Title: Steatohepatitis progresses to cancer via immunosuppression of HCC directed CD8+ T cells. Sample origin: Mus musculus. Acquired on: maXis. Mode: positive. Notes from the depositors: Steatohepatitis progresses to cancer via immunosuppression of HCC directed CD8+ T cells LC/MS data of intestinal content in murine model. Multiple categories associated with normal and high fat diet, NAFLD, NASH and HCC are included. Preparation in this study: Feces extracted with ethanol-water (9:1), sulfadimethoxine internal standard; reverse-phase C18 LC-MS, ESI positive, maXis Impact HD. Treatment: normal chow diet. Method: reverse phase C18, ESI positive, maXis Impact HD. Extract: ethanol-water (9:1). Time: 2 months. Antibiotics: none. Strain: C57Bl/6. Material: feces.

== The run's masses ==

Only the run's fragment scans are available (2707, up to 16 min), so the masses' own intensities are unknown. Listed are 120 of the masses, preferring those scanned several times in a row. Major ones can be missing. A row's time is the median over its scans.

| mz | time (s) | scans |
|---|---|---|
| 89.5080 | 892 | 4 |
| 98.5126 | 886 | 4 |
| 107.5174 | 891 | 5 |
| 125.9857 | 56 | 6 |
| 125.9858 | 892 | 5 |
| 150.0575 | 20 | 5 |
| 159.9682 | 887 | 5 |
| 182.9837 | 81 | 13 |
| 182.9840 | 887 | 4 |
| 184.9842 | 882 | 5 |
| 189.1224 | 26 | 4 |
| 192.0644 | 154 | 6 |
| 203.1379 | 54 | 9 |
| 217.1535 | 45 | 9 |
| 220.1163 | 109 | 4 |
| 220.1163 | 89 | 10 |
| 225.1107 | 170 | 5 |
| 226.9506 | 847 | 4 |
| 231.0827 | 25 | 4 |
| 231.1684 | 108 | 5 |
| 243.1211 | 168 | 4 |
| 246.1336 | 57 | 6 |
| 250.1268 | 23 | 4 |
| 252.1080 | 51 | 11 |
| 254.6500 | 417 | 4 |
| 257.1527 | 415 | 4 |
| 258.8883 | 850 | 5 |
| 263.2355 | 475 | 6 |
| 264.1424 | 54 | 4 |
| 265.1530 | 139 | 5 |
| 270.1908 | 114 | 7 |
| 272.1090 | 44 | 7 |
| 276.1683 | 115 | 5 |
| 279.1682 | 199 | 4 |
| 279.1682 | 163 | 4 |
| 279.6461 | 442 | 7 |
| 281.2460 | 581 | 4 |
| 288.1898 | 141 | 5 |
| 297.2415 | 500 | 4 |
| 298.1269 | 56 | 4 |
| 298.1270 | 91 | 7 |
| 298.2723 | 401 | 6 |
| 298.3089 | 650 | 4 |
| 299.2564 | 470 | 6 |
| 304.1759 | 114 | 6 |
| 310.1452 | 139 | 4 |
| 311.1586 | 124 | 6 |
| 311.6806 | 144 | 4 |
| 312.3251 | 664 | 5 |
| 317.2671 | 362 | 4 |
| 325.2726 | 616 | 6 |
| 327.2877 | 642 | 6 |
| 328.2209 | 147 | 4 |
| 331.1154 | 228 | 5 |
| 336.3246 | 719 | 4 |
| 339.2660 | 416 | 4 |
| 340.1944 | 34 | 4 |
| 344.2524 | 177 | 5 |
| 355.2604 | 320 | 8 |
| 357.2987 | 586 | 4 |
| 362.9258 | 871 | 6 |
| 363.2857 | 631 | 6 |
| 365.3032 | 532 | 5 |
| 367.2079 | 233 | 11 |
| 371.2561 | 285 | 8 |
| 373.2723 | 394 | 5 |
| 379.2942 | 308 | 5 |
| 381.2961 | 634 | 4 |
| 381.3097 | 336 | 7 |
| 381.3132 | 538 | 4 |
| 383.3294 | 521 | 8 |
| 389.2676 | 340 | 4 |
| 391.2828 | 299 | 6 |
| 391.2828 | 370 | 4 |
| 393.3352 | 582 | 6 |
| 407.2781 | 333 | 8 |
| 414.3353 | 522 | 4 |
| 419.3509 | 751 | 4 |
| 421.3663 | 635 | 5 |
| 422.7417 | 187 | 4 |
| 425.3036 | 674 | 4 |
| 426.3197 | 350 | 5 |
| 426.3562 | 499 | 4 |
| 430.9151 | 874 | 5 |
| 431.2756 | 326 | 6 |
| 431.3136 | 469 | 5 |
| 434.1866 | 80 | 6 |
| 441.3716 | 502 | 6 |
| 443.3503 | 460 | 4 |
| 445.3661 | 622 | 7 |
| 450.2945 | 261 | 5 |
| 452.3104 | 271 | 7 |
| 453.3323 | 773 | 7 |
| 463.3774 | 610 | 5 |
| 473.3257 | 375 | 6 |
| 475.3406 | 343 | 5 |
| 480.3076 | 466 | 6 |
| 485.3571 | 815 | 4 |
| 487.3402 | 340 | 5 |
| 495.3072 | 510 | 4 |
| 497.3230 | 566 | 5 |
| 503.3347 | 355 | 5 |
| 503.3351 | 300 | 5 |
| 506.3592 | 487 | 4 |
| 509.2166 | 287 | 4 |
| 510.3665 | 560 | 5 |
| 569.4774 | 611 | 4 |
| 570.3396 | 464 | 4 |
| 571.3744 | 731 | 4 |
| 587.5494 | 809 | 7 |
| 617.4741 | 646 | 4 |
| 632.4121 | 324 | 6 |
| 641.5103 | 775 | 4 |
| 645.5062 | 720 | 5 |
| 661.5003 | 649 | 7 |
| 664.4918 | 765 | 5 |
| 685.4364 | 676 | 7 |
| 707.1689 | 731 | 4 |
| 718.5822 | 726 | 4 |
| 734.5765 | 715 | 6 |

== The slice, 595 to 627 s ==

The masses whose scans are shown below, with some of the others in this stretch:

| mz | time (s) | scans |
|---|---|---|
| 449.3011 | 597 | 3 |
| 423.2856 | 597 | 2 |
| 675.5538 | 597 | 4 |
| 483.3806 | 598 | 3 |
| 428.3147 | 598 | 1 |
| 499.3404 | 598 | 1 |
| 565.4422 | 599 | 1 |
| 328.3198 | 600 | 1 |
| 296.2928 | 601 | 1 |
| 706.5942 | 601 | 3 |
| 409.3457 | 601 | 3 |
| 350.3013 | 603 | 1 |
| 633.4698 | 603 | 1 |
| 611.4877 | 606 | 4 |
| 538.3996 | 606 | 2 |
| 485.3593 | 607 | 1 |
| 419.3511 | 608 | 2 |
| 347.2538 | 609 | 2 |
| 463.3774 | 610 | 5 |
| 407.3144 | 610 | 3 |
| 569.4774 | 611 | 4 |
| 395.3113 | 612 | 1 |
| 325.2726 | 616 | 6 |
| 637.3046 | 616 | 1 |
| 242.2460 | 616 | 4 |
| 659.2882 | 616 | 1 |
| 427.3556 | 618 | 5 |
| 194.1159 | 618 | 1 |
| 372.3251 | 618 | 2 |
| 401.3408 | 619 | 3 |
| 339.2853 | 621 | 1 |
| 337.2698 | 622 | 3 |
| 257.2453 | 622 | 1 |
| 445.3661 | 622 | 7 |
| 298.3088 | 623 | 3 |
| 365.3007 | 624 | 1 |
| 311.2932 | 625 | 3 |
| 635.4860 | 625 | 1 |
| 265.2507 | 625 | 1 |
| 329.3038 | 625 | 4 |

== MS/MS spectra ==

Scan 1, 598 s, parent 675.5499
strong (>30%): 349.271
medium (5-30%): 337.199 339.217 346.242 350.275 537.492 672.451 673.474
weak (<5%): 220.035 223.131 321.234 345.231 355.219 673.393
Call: Tentative composition C40H76NaO6+. This ion alone may not settle the call.
Fragment ions:
- m/z 339.217 C19H31O5+

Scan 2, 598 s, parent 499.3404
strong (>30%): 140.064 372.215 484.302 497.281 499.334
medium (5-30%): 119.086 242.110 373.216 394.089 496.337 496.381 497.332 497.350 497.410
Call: Tentative composition C24H52O8P+. A better scan would help confirm this. Much of the strong signal is not assigned to this ion.

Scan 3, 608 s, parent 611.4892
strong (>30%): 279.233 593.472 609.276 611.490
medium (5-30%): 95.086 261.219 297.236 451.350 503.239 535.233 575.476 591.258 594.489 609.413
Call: Tentative composition C36H67O7+. A better scan would help confirm this.

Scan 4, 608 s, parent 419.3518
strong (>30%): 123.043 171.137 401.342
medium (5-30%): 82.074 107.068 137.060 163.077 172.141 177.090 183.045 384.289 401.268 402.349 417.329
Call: Tentative composition C27H47O3+.
Fragment ions:
- m/z 401.342 C27H45O2+ (loss of H2O)
- m/z 177.090 C11H13O2+
- m/z 171.137 C10H19O2+
- m/z 137.060 C8H9O2+
- m/z 123.043 C7H7O2+

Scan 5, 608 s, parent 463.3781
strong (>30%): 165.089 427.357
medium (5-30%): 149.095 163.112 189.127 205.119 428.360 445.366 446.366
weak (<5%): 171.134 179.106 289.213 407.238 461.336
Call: Tentatively Cc1c(C)c2c(c(C)c1O)CCC(C)(CCCC(C)CCCC(C)(O)CCCC(C)(C)O)O2 or a related isomer (C29H50O4, [M+H]+). Likely class: Prenol lipids.
Candidates for C29H50O4 [M+H]+, with the chance of each:
- Cc1c(C)c2c(c(C)c1O)CCC(C)(CCCC(C)CCCC(C)(O)CCCC(C)(C)O)O2 0.37
- CC1=C(C)C(=O)C(CCC(C)(O)CCCC(C)CCCC(C)CCCC(C)(C)O)=C(C)C1=O 0.10
- Cc1c(C)c2c(c(C)c1O)CCC(C)(CCCC(C)CC(O)CC(C)CCCC(C)(C)O)O2 0.09
- Cc1c(C)c2c(c(C)c1O)CC(O)C(C)(CCCC(C)CCCC(C)CCCC(C)CO)O2 (in silico) 0.04
- not listed 0.40
Fragment ions:
- m/z 445.366 C29H49O3+ (loss of H2O)
- m/z 427.357 C29H47O2+ (loss of 2 H2O)
- m/z 289.213 C19H29O2+ (loss of C10H22O2)
- m/z 189.127 C13H17O+
- m/z 179.106 C11H15O2+
- m/z 165.089 C10H13O2+
- m/z 163.112 C11H15O+
- m/z 149.095 C10H13O+

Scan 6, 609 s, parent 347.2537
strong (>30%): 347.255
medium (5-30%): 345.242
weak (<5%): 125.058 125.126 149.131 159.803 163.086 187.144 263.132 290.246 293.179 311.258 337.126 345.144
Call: Tentative composition C20H36NaO3+. A better scan would help confirm this.

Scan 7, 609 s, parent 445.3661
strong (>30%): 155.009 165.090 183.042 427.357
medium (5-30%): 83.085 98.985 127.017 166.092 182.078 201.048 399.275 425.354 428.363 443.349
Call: Likely formula C29H48O3 ([M+H]+, ion C29H49O3+). Likely class: Prenol lipids.
Fragment ions:
- m/z 427.357 C29H47O2+ (loss of H2O)
- m/z 165.090 C10H13O2+
- m/z 83.085 C6H11+

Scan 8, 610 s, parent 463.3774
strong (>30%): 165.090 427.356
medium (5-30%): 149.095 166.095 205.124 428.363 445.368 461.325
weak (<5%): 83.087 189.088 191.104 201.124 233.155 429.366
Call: Tentatively Cc1c(C)c2c(c(C)c1O)CCC(C)(CCCC(C)CCCC(C)(O)CCCC(C)(C)O)O2 or a related isomer (C29H50O4, [M+H]+). Likely class: Prenol lipids.
Candidates for C29H50O4 [M+H]+, with the chance of each:
- Cc1c(C)c2c(c(C)c1O)CCC(C)(CCCC(C)CCCC(C)(O)CCCC(C)(C)O)O2 0.37
- CC1=C(C)C(=O)C(CCC(C)(O)CCCC(C)CCCC(C)CCCC(C)(C)O)=C(C)C1=O 0.10
- Cc1c(C)c2c(c(C)c1O)CCC(C)(CCCC(C)CC(O)CC(C)CCCC(C)(C)O)O2 0.09
- Cc1c(C)c2c(c(C)c1O)CC(O)C(C)(CCCC(C)CCCC(C)CCCC(C)CO)O2 (in silico) 0.04
- not listed 0.40
Fragment ions:
- m/z 445.368 C29H49O3+ (loss of H2O)
- m/z 427.356 C29H47O2+ (loss of 2 H2O)
- m/z 165.090 C10H13O2+
- m/z 149.095 C10H13O+

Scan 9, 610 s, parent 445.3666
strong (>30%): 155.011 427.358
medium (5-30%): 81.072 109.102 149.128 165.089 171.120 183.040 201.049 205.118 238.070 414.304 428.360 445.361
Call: Tentative composition C29H49O3+.

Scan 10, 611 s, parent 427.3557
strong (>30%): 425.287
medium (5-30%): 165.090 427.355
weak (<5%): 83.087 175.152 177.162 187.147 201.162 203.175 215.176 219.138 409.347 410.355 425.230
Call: Tentative composition C29H47O2+. Much of the strong signal is not assigned to this ion.

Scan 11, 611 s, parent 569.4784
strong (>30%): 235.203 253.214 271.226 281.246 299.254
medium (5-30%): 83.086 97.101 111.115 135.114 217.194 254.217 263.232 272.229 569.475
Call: Tentative composition C34H65O6+.
Fragment ions:
- m/z 569.475 C34H65O6+ (precursor)
- m/z 299.254 C18H35O3+
- m/z 281.246 C18H33O2+
- m/z 271.226 C16H31O3+
- m/z 253.214 C16H29O2+
- m/z 235.203 C16H27O+
- m/z 217.194 C16H25+
- m/z 111.115 C8H15+
- m/z 97.101 C7H13+
- m/z 83.086 C6H11+

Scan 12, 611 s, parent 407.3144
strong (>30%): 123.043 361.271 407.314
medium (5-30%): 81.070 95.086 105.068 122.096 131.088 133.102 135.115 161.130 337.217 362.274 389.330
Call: Tentative composition C25H43O4+.
Candidates for C25H42O4 [M+H]+, with the chance of each:
- ethyl 2-hydroxy-4-methoxy-6-pentadecylbenzoate, CCCCCCCCCCCCCCCc1cc(OC)cc(O)c1C(=O)OCC 0.09
- COC(=O)CCC(C)C1CCC2C3C(O)CC4CC(O)CCC4(C)C3CCC12C 0.05
- CC(CCC(=O)O)C1CCC2C1(C)CCC1C3(C)CCC(O)CC3CC(O)C12C 0.03
- not listed 0.83
Fragment ions:
- m/z 407.314 C25H43O4+ (precursor)
- m/z 361.271 C23H37O3+ (loss of C2H6O)
- m/z 135.115 C10H15+
- m/z 133.102 C10H13+
- m/z 123.043 C7H7O2+
- m/z 105.068 C8H9+
- m/z 95.086 C7H11+
- m/z 81.070 C6H9+

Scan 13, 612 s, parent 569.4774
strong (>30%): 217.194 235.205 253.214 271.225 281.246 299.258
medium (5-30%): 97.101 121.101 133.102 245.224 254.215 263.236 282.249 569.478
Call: Tentative composition C34H65O6+.
Fragment ions:
- m/z 569.478 C34H65O6+ (precursor)
- m/z 299.258 C18H35O3+
- m/z 281.246 C18H33O2+
- m/z 271.225 C16H31O3+
- m/z 263.236 C18H31O+
- m/z 253.214 C16H29O2+
- m/z 245.224 C18H29+
- m/z 235.205 C16H27O+
- m/z 217.194 C16H25+
- m/z 133.102 C10H13+
- m/z 121.101 C9H13+
- m/z 97.101 C7H13+

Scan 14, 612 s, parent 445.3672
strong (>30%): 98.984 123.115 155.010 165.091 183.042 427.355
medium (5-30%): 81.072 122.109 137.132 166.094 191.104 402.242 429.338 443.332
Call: Ion formula C29H49O3+; adduct and structure open. A better scan would help confirm this.

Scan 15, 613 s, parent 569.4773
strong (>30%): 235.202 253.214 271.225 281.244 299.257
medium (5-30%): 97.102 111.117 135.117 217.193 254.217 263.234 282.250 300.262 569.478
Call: Tentative composition C34H65O6+.
Fragment ions:
- m/z 569.478 C34H65O6+ (precursor)
- m/z 299.257 C18H35O3+
- m/z 281.244 C18H33O2+
- m/z 271.225 C16H31O3+
- m/z 263.234 C18H31O+
- m/z 253.214 C16H29O2+
- m/z 217.193 C16H25+
- m/z 135.117 C10H15+
- m/z 111.117 C8H15+
- m/z 97.102 C7H13+

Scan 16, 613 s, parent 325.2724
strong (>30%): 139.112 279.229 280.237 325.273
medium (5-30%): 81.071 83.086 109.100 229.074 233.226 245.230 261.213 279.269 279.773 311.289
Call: Tentative composition C20H37O3+.
Fragment ions:
- m/z 325.273 C20H37O3+ (precursor)
- m/z 279.269 C19H35O+ (loss of CH2O2)
- m/z 279.229 C18H31O2+ (loss of C2H6O)
- m/z 233.226 C17H29+ (loss of C3H8O3)
- m/z 139.112 C9H15O+ (loss of C11H22O2)
- m/z 109.100 C8H13+
- m/z 83.086 C6H11+
- m/z 81.071 C6H9+

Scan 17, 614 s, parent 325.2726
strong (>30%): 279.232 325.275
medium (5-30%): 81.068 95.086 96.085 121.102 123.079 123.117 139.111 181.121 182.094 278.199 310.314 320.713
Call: Tentative composition C20H37O3+.
Fragment ions:
- m/z 325.275 C20H37O3+ (precursor)
- m/z 279.232 C18H31O2+ (loss of C2H6O)
- m/z 181.121 C11H17O2+ (loss of C9H20O)
- m/z 139.111 C9H15O+ (loss of C11H22O2)
- m/z 123.117 C9H15+
- m/z 123.079 C8H11O+
- m/z 95.086 C7H11+
- m/z 81.068 C6H9+

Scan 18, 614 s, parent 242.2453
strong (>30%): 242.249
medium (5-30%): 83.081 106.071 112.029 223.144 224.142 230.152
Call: Tentative composition C15H32NO+. A better scan would help confirm this.

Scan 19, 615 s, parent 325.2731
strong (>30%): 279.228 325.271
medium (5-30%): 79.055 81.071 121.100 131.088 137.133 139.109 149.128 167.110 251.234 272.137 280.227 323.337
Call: Ion formula C20H37O3+; adduct and structure open. A better scan would help confirm this. Much of the strong signal is not assigned to this ion.

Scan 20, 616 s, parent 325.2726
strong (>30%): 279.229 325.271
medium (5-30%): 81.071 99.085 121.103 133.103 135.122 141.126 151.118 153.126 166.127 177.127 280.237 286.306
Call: Tentative composition C20H37O3+.
Fragment ions:
- m/z 325.271 C20H37O3+ (precursor)
- m/z 279.229 C18H31O2+ (loss of C2H6O)
- m/z 177.127 C12H17O+
- m/z 153.126 C10H17O+ (loss of C10H20O2)
- m/z 141.126 C9H17O+ (loss of C11H20O2)

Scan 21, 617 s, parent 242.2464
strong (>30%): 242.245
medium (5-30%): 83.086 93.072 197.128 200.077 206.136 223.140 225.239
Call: Tentative composition C15H32NO+. A better scan would help confirm this.

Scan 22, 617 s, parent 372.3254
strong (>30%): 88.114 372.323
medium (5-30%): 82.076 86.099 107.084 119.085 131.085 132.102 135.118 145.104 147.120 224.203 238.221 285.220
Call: Tentative composition C25H42NO+.

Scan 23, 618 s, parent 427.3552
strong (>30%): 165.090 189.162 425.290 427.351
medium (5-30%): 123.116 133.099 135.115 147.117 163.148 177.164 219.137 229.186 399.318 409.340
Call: Tentative composition C29H47O2+.
Fragment ions:
- m/z 427.351 C29H47O2+ (precursor)
- m/z 219.137 C14H19O2+
- m/z 189.162 C14H21+
- m/z 177.164 C13H21+
- m/z 165.090 C10H13O2+
- m/z 163.148 C12H19+
- m/z 147.117 C11H15+
- m/z 135.115 C10H15+
- m/z 133.099 C10H13+
- m/z 123.116 C9H15+

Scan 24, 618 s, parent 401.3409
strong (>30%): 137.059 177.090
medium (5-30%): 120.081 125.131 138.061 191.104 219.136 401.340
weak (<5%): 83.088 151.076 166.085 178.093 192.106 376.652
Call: Ion formula C27H45O2+; adduct and structure open. A better scan would help confirm this.
Fragment ions:
- m/z 401.340 C27H45O2+ (precursor)
- m/z 219.136 C14H19O2+ (loss of C13H26)
- m/z 177.090 C11H13O2+
- m/z 151.076 C9H11O2+
- m/z 137.059 C8H9O2+
- m/z 125.131 C9H17+

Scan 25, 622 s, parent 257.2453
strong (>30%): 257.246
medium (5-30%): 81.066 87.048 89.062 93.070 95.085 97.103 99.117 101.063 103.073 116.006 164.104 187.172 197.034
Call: Ion formula C16H33O2+; adduct and structure open. A better scan would help confirm this.

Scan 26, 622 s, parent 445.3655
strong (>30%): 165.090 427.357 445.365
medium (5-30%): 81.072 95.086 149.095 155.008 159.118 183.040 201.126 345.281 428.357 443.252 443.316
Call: Likely formula C29H48O3 ([M+H]+, ion C29H49O3+). Likely class: Prenol lipids.
Fragment ions:
- m/z 445.365 C29H49O3+ (precursor)
- m/z 427.357 C29H47O2+ (loss of H2O)
- m/z 201.126 C14H17O+
- m/z 165.090 C10H13O2+
- m/z 149.095 C10H13O+
- m/z 95.086 C7H11+

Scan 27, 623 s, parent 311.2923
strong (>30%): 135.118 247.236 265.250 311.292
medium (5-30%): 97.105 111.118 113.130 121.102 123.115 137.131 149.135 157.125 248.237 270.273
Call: Ion formula C20H39O2+; adduct and structure open. A better scan would help confirm this.
Fragment ions:
- m/z 311.292 C20H39O2+ (precursor)
- m/z 265.250 C18H33O+ (loss of C2H6O)
- m/z 137.131 C10H17+ (loss of C10H22O2)
- m/z 135.118 C10H15+
- m/z 121.102 C9H13+
- m/z 111.118 C8H15+

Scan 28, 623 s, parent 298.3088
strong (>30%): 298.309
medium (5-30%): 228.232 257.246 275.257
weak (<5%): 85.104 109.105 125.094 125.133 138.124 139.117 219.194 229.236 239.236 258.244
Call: Tentative composition C19H40NO+.

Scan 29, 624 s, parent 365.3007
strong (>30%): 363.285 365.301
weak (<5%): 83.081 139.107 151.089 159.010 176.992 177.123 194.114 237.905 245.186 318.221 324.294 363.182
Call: Tentative composition C23H41O3+. A better scan would help confirm this.

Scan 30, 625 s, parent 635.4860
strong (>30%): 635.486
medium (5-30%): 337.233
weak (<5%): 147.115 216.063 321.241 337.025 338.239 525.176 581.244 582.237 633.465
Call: Tentative composition C36H68NaO7+.

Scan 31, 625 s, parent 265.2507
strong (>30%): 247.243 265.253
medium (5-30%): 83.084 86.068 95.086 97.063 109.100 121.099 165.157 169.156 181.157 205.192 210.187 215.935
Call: Likely formula C18H32O ([M+H]+, ion C18H33O+).

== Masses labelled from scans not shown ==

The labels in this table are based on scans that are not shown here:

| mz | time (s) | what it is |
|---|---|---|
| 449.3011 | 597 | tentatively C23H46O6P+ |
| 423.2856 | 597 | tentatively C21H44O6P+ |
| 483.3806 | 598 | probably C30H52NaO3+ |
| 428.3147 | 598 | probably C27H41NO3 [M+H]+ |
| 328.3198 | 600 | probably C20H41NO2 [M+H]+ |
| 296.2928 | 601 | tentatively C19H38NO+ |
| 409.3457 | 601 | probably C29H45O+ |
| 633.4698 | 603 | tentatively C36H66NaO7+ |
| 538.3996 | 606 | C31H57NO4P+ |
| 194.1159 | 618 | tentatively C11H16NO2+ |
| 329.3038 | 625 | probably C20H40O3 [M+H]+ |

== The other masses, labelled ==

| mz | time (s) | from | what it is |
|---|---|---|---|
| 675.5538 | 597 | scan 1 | tentatively C40H76NaO6+ |
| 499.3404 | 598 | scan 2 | tentatively C24H52O8P+ (the spectrum may be mixed) |
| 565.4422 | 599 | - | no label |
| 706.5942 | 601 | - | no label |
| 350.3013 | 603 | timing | probably [M+Na]+ of the molecule that gives 328.3198 (C20H41NO2) |
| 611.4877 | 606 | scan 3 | tentatively C36H67O7+ |
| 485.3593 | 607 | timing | probably [M+Na]+ of the molecule that gives 463.3774 (C29H50O4) |
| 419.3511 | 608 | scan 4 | tentatively C27H47O3+ |
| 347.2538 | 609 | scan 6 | tentatively C20H36NaO3+ |
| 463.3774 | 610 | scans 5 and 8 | tentatively Cc1c(C)c2c(c(C)c1O)CCC(C)(CCCC(C)CCCC(C)(O)CCCC(C)(C)O)O2 or an isomer, C29H50O4 [M+H]+ |
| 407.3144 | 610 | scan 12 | tentatively C25H43O4+ |
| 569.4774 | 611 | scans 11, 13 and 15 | tentatively C34H65O6+ |
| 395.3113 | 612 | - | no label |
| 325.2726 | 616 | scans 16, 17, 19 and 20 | tentatively C20H37O3+ |
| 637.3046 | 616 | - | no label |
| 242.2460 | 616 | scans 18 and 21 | tentatively C15H32NO+ |
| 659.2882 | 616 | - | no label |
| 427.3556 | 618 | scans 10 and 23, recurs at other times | tentatively C29H47O2+ (the spectrum may be mixed) (perhaps background, or a peak's tail) |
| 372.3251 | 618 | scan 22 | tentatively C25H42NO+ |
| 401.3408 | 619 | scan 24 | probably C27H45O2+ |
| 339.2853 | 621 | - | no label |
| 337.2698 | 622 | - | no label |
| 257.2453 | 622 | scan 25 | probably C16H33O2+ |
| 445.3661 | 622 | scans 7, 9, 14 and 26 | probably C29H48O3 [M+H]+ |
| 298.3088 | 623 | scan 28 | tentatively C19H40NO+ |
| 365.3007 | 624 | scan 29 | tentatively C23H41O3+ |
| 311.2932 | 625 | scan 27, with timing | probably [M+H-H2O]+ of the molecule that gives 329.3038 (C20H40O3) |
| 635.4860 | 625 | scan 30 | tentatively C36H68NaO7+ |
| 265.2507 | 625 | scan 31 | probably C18H32O [M+H]+ |

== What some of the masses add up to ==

- At 600 s, 2 masses probably come from one molecule, C20H41NO2: 328.3198 [M+H]+ and 350.3013 [M+Na]+.
- At 610 s, 2 masses probably come from one molecule, tentatively Cc1c(C)c2c(c(C)c1O)CCC(C)(CCCC(C)CCCC(C)(O)CCCC(C)(C)O)O2 or an isomer (C29H50O4): 463.3774 [M+H]+ and 485.3593 [M+Na]+.
- At 625 s, 2 masses probably come from one molecule, C20H40O3: 329.3038 [M+H]+ and 311.2932 [M+H-H2O]+.